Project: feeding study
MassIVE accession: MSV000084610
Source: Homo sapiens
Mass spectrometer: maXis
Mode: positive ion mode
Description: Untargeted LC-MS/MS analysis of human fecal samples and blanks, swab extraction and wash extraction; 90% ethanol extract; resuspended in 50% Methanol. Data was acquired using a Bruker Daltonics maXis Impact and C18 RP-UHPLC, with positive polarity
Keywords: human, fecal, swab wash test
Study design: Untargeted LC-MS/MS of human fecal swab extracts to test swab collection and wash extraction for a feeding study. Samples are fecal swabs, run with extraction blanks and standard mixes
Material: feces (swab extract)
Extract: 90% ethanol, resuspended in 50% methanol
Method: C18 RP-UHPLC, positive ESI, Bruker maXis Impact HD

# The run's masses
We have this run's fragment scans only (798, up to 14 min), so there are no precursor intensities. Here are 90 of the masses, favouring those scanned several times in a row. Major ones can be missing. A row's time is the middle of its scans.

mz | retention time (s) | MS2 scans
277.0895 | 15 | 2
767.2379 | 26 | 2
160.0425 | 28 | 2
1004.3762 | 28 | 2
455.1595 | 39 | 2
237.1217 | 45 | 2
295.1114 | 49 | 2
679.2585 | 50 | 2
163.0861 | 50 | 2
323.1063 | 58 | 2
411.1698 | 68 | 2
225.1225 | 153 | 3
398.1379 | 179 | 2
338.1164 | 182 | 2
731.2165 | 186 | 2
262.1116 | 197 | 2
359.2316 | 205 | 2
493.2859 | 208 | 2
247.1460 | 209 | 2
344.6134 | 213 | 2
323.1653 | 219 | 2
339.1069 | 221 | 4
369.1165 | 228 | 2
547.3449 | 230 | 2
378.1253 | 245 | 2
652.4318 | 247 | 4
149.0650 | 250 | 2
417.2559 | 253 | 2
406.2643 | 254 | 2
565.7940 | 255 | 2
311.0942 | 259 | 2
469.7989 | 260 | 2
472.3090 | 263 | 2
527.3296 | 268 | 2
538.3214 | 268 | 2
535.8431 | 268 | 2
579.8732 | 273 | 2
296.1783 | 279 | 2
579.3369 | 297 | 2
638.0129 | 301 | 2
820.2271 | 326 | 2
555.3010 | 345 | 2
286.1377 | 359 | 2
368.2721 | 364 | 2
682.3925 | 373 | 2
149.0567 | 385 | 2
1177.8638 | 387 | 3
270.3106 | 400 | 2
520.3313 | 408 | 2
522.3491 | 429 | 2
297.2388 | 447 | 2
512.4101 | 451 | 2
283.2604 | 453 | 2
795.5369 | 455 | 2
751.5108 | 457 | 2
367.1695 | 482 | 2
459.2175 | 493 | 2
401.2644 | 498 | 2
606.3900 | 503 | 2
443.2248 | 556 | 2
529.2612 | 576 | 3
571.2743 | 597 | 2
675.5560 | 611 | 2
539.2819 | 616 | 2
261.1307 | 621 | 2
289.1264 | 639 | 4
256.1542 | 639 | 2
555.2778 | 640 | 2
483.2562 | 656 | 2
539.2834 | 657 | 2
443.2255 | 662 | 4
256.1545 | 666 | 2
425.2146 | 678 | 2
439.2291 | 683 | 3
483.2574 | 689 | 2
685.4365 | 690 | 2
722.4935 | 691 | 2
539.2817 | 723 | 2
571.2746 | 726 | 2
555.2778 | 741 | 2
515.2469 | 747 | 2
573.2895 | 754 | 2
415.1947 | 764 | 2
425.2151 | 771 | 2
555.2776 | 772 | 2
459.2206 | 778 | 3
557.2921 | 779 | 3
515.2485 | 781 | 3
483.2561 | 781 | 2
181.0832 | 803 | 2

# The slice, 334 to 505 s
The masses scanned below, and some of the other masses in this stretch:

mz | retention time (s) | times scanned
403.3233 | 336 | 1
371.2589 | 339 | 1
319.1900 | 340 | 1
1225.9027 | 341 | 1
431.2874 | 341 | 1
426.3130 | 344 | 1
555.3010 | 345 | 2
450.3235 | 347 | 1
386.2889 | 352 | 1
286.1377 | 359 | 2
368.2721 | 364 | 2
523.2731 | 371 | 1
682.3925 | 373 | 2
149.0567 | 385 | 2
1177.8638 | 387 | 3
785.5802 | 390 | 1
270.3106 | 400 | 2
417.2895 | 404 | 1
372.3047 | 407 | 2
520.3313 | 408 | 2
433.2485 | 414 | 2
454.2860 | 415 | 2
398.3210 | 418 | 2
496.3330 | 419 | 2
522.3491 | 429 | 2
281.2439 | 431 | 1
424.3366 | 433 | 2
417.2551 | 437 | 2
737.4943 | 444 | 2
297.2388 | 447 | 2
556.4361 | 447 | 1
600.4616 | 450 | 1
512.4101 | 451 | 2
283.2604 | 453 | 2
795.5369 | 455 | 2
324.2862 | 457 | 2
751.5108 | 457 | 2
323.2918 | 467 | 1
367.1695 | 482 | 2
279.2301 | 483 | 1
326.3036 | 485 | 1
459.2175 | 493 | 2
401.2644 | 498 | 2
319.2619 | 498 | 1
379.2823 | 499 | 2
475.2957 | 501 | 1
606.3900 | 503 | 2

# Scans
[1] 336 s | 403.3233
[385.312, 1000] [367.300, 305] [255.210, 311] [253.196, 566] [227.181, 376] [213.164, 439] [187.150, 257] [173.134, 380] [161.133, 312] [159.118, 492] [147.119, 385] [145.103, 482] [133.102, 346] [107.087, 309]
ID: Likely formula C26H46O5 ([M+H-2H2O]+, ion C26H43O3+). A better scan would help confirm this.
Peaks:
- 107.087: C8H11+
- 133.102: C10H13+
- 145.103: C11H13+
- 147.119: C11H15+
- 159.118: C12H15+
- 161.133: C12H17+
- 173.134: C13H17+
- 213.164: C16H21+ loss of C10H22O3
- 227.181: C17H23+ loss of C9H20O3
- 255.210: C19H27+ loss of C7H16O3
- 367.300: C26H39O+ loss of 2 H2O
- 385.312: C26H41O2+ loss of H2O
Possible structures for C26H46O5 [M+H-2H2O]+ (probability):
- 0.09 CC(CCC(O)CCO)C1CCC2C3C(O)CC4CC(O)CCC4(C)C3CC(O)C12C
- 0.04 CC(O)C(O)CCC(C)C1CCC2C3C(O)CC4CC(O)CCC4(C)C3CC(O)C12C
- 0.04 CC(CCCC(O)CO)C1CCC2C3C(O)CC4CC(O)CCC4(C)C3CC(O)C12C (in silico)
- 0.83 something else

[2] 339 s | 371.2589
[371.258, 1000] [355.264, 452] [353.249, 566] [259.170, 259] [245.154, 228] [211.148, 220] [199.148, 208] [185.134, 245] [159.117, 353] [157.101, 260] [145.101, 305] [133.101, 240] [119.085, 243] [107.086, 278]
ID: Likely formula C24H38O5 ([M+H-2H2O]+, ion C24H35O3+). Likely class: Steroids and steroid derivatives.
Peaks:
- 107.086: C8H11+
- 119.085: C9H11+
- 133.101: C10H13+
- 145.101: C11H13+
- 157.101: C12H13+
- 159.117: C12H15+
- 185.134: C14H17+ loss of C10H18O3
- 199.148: C15H19+ loss of C9H16O3
- 211.148: C16H19+ loss of C8H16O3
- 245.154: C16H21O2+ loss of C8H14O
- 259.170: C17H23O2+ loss of C7H12O
- 353.249: C24H33O2+ loss of H2O
- 371.258: C24H35O3+ (precursor)
Possible structures for C24H38O5 [M+H-2H2O]+ (probability):
- 0.12 CC(CCC(=O)O)C1CCC2C3C(=CC(O)C12C)C1(C)CCC(O)CC1CC3O
- 0.10 CC(CCC(=O)O)C1CCC2C3C(=O)C(O)C4CC(O)CCC4(C)C3CCC12C
- 0.03 CC(CCC(=O)O)C1CCC2C3C(O)C=C4CC(O)CCC4(C)C3C(O)CC12C
- 0.75 something else

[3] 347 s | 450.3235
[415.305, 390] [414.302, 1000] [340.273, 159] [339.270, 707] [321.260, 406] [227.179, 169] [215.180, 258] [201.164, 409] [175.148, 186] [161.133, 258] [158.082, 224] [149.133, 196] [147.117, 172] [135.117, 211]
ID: Likely Glycoursodeoxycholic acid, CC(CCC(=O)NCC(=O)O)C1CCC2C3C(O)CC4CC(O)CCC4(C)C3CCC12C (C26H43NO5, [M+H]+). Likely class: Steroids and steroid derivatives.
Peaks:
- 135.117: C10H15+
- 147.117: C11H15+
- 149.133: C11H17+
- 158.082: C7H12NO3+ (piece *C(C)CCC(=O)NCC(=O)O)
- 161.133: C12H17+
- 175.148: C13H19+
- 201.164: C15H21+
- 215.180: C16H23+
- 227.179: C17H23+
- 339.270: C24H35O+
- 414.302: C26H40NO3+ loss of 2 H2O
Possible structures for C26H43NO5 [M+H]+ (probability):
- 0.83 Glycoursodeoxycholic acid, CC(CCC(=O)NCC(=O)O)C1CCC2C3C(O)CC4CC(O)CCC4(C)C3CCC12C
- 0.03 glycodeoxycholic acid, CC(CCC(=O)NCC(=O)O)C1CCC2C3CCC4CC(O)CCC4(C)C3CC(O)C12C
- 0.14 something else

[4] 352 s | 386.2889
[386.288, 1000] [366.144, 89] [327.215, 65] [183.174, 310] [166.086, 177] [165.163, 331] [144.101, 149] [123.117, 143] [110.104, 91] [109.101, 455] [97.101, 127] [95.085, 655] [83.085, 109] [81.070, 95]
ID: Likely formula C21H39NO5 ([M+H]+, ion C21H40NO5+).
Peaks:
- 81.070: C6H9+
- 83.085: C6H11+
- 95.085: C7H11+
- 97.101: C7H13+
- 109.101: C8H13+
- 123.117: C9H15+
- 144.101: C7H14NO2+
- 165.163: C12H21+
- 166.086: C9H12NO2+
- 183.174: C12H23O+
- 327.215: C18H31O5+ loss of C3H9N
- 386.288: C21H40NO5+ (precursor)

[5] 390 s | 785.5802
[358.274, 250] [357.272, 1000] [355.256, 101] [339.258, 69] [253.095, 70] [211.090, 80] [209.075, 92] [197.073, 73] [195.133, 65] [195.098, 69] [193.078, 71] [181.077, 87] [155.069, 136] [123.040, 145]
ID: Ion formula probably C48H79O8+. The selected precursor is its M+2 isotope peak.

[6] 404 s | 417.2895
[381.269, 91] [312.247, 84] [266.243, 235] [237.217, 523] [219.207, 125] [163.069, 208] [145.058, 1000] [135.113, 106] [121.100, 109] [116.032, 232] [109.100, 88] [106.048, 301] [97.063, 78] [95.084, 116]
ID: Likely formula C21H40N2O6 ([M+H]+, ion C21H41N2O6+).

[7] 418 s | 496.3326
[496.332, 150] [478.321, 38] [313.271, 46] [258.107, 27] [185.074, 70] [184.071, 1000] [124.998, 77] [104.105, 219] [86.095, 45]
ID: Composition C24H51NO7P+; not identified further.

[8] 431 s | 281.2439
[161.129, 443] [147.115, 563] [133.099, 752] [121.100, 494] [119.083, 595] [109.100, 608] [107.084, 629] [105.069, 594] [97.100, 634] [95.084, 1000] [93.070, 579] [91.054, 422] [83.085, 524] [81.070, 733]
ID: Tentatively the lipid FA 18:1;O (C18H34O3, [M+H-H2O]+).
Peaks:
- 81.070: C6H9+
- 83.085: C6H11+ loss of C12H22O2
- 91.054: C7H7+
- 93.070: C7H9+ loss of C11H24O2
- 95.084: C7H11+ loss of C11H22O2
- 97.100: C7H13+ loss of C11H20O2
- 105.069: C8H9+
- 109.100: C8H13+ loss of C10H20O2
- 121.100: C9H13+ loss of C9H20O2
- 147.115: C11H15+

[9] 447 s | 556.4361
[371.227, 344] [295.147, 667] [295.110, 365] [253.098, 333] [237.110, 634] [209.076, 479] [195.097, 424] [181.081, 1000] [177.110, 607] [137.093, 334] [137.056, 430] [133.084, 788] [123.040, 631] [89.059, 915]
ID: Ion formula probably C28H62NO9+. A better scan would help confirm this.

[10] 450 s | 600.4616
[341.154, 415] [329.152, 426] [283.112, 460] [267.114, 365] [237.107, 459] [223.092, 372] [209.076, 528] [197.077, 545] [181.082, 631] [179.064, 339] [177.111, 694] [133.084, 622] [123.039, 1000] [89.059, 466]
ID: Ion formula probably C30H66NO10+. A better scan would help confirm this.

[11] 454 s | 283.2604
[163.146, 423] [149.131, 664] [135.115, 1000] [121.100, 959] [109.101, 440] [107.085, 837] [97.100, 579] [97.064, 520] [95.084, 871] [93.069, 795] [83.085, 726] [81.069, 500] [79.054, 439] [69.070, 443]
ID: Likely formula C18H34O2 ([M+H]+, ion C18H35O2+). Likely class: Fatty Acyls.
Peaks:
- 69.070: C5H9+
- 79.054: C6H7+
- 81.069: C6H9+
- 83.085: C6H11+
- 93.069: C7H9+
- 95.084: C7H11+ loss of C11H24O2
- 97.064: C6H9O+ loss of C12H26O
- 97.100: C7H13+ loss of C11H22O2
- 107.085: C8H11+
- 109.101: C8H13+ loss of C10H22O2
- 121.100: C9H13+
- 135.115: C10H15+
- 149.131: C11H17+

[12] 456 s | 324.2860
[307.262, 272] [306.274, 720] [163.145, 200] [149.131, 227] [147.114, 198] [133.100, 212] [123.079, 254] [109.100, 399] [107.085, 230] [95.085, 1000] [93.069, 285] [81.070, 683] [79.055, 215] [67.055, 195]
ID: Likely formula C20H37NO2 ([M+H]+, ion C20H38NO2+).
Peaks:
- 67.055: C5H7+
- 79.055: C6H7+
- 81.070: C6H9+
- 93.069: C7H9+
- 95.085: C7H11+
- 107.085: C8H11+
- 109.100: C8H13+
- 123.079: C8H11O+
- 133.100: C10H13+
- 149.131: C11H17+ loss of C9H21NO2
- 307.262: C20H35O2+ loss of NH3

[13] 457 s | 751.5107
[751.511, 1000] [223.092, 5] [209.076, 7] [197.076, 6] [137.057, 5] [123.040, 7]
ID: Ion formula probably C37H76NaO13+. Another ion of the same compound would help confirm this.

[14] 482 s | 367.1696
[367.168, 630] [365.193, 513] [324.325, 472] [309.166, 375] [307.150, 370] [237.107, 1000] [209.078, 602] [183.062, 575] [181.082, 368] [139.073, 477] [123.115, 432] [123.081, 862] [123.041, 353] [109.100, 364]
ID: Ion formula probably C19H23N6S+. A better scan would help confirm this. Some main peaks are unassigned, so the spectrum may be mixed.

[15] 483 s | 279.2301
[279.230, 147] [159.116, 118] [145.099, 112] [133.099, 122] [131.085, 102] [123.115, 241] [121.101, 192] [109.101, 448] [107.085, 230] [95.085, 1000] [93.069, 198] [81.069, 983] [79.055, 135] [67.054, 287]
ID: Likely the lipid FA 18:3 (C18H30O2, [M+H]+).
Peaks:
- 67.054: C5H7+
- 79.055: C6H7+
- 81.069: C6H9+ loss of C12H22O2
- 93.069: C7H9+ loss of C11H22O2
- 95.085: C7H11+ loss of C11H20O2
- 107.085: C8H11+ loss of C10H20O2
- 109.101: C8H13+ loss of C10H18O2
- 121.101: C9H13+ loss of C9H18O2
- 123.115: C9H15+ loss of C9H16O2
- 131.085: C10H11+
- 133.099: C10H13+ loss of C8H18O2
- 279.230: C18H31O2+ (precursor)

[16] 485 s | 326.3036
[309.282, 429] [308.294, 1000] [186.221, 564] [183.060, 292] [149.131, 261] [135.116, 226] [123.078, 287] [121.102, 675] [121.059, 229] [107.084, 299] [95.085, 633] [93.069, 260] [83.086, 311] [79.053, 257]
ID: Tentatively the lipid NAE 18:1 (C20H39NO2, [M+H]+).
Peaks:
- 79.053: C6H7+
- 83.086: C6H11+
- 93.069: C7H9+
- 95.085: C7H11+
- 107.084: C8H11+
- 121.102: C9H13+
- 135.116: C10H15+
- 149.131: C11H17+
- 186.221: C12H28N+ loss of C8H12O2
- 308.294: C20H38NO+ loss of H2O
- 309.282: C20H37O2+ loss of NH3

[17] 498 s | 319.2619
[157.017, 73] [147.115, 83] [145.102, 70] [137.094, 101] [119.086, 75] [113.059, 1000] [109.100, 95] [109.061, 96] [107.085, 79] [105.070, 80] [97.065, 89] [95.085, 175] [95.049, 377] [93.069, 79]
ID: Ion formula probably C21H35O2+.
Peaks:
- 93.069: C7H9+
- 95.049: C6H7O+
- 95.085: C7H11+
- 97.065: C6H9O+
- 105.070: C8H9+
- 107.085: C8H11+
- 109.100: C8H13+
- 113.059: C6H9O2+
- 119.086: C9H11+
- 145.102: C11H13+ loss of C10H22O2
- 147.115: C11H15+ loss of C10H20O2
Possible structures for C21H34O2 [M+H]+ (probability):
- 0.12 3alpha-hydroxy-5alpha-pregnan-20-one, CC(=O)C1CCC2C3CCC4CC(O)CCC4(C)C3CCC12C
- 0.88 something else

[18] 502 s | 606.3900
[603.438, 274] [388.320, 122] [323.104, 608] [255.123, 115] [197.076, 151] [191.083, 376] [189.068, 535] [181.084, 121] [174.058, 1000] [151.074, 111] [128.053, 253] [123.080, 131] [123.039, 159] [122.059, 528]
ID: Likely formula C33H55N3O5S ([M+H]+, ion C33H56N3O5S+). Likely class: Carboxylic acids and derivatives.
Peaks:
- 122.059: C7H8NO+
- 123.039: C2H7N2O4+
- 123.080: C8H11O+
- 128.053: C6H10NS+
- 151.074: C9H11O2+
- 174.058: C7H12NO2S+
- 197.076: C9H13N2OS+
Possible structures for C33H55N3O5S [M+H]+ (probability):
- 0.14 CCCCCCCCCCCCCCCCCC(=O)NC(C(=O)NCC1NC(C(=O)O)C(C)(C)S1)c1ccc(O)cc1 (in silico)
- 0.03 CCCCCCCCCCCCCCCCCC(=O)Oc1ccc(C(N)C(=O)NCC2NC(C(=O)O)C(C)(C)S2)cc1 (in silico)
- 0.83 something else

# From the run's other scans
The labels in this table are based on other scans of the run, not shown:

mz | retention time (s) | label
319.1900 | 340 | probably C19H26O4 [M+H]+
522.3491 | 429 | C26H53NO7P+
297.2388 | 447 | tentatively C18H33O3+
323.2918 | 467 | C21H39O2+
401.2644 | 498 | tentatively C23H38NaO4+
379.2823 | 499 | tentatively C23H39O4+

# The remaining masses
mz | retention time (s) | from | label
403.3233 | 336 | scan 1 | probably C26H46O5 [M+H-2H2O]+
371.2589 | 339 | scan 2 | probably C24H38O5 [M+H-2H2O]+
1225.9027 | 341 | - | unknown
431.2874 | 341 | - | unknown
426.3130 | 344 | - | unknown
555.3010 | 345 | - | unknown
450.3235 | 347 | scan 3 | likely Glycoursodeoxycholic acid, C26H43NO5 [M+H]+
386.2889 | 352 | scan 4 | probably C21H39NO5 [M+H]+
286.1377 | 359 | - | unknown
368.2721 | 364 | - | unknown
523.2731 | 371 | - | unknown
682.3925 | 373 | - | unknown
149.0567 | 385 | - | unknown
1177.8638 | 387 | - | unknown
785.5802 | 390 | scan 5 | perhaps an isotope peak of C48H79O8+
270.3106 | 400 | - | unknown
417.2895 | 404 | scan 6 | probably C21H40N2O6 [M+H]+
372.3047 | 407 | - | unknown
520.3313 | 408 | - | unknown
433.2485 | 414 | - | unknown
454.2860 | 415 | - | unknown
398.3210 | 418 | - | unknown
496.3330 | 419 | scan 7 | probably C24H51NO7P+
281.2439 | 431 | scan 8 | tentatively FA 18:1;O, C18H34O3 [M+H-H2O]+
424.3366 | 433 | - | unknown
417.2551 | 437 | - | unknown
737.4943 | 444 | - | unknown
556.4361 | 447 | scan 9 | tentatively C28H62NO9+
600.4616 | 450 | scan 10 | tentatively C30H66NO10+
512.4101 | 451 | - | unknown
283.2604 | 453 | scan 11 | probably C18H34O2 [M+H]+
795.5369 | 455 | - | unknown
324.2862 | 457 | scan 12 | probably C20H37NO2 [M+H]+
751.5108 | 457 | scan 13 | tentatively C37H76NaO13+
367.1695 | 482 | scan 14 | tentatively C19H23N6S+ (the spectrum may be mixed)
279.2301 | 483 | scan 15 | likely FA 18:3, C18H30O2 [M+H]+
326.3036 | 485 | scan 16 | tentatively NAE 18:1, C20H39NO2 [M+H]+, usually a lab contaminant
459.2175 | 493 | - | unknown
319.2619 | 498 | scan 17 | tentatively C21H35O2+
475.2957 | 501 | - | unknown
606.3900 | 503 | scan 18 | probably C33H55N3O5S [M+H]+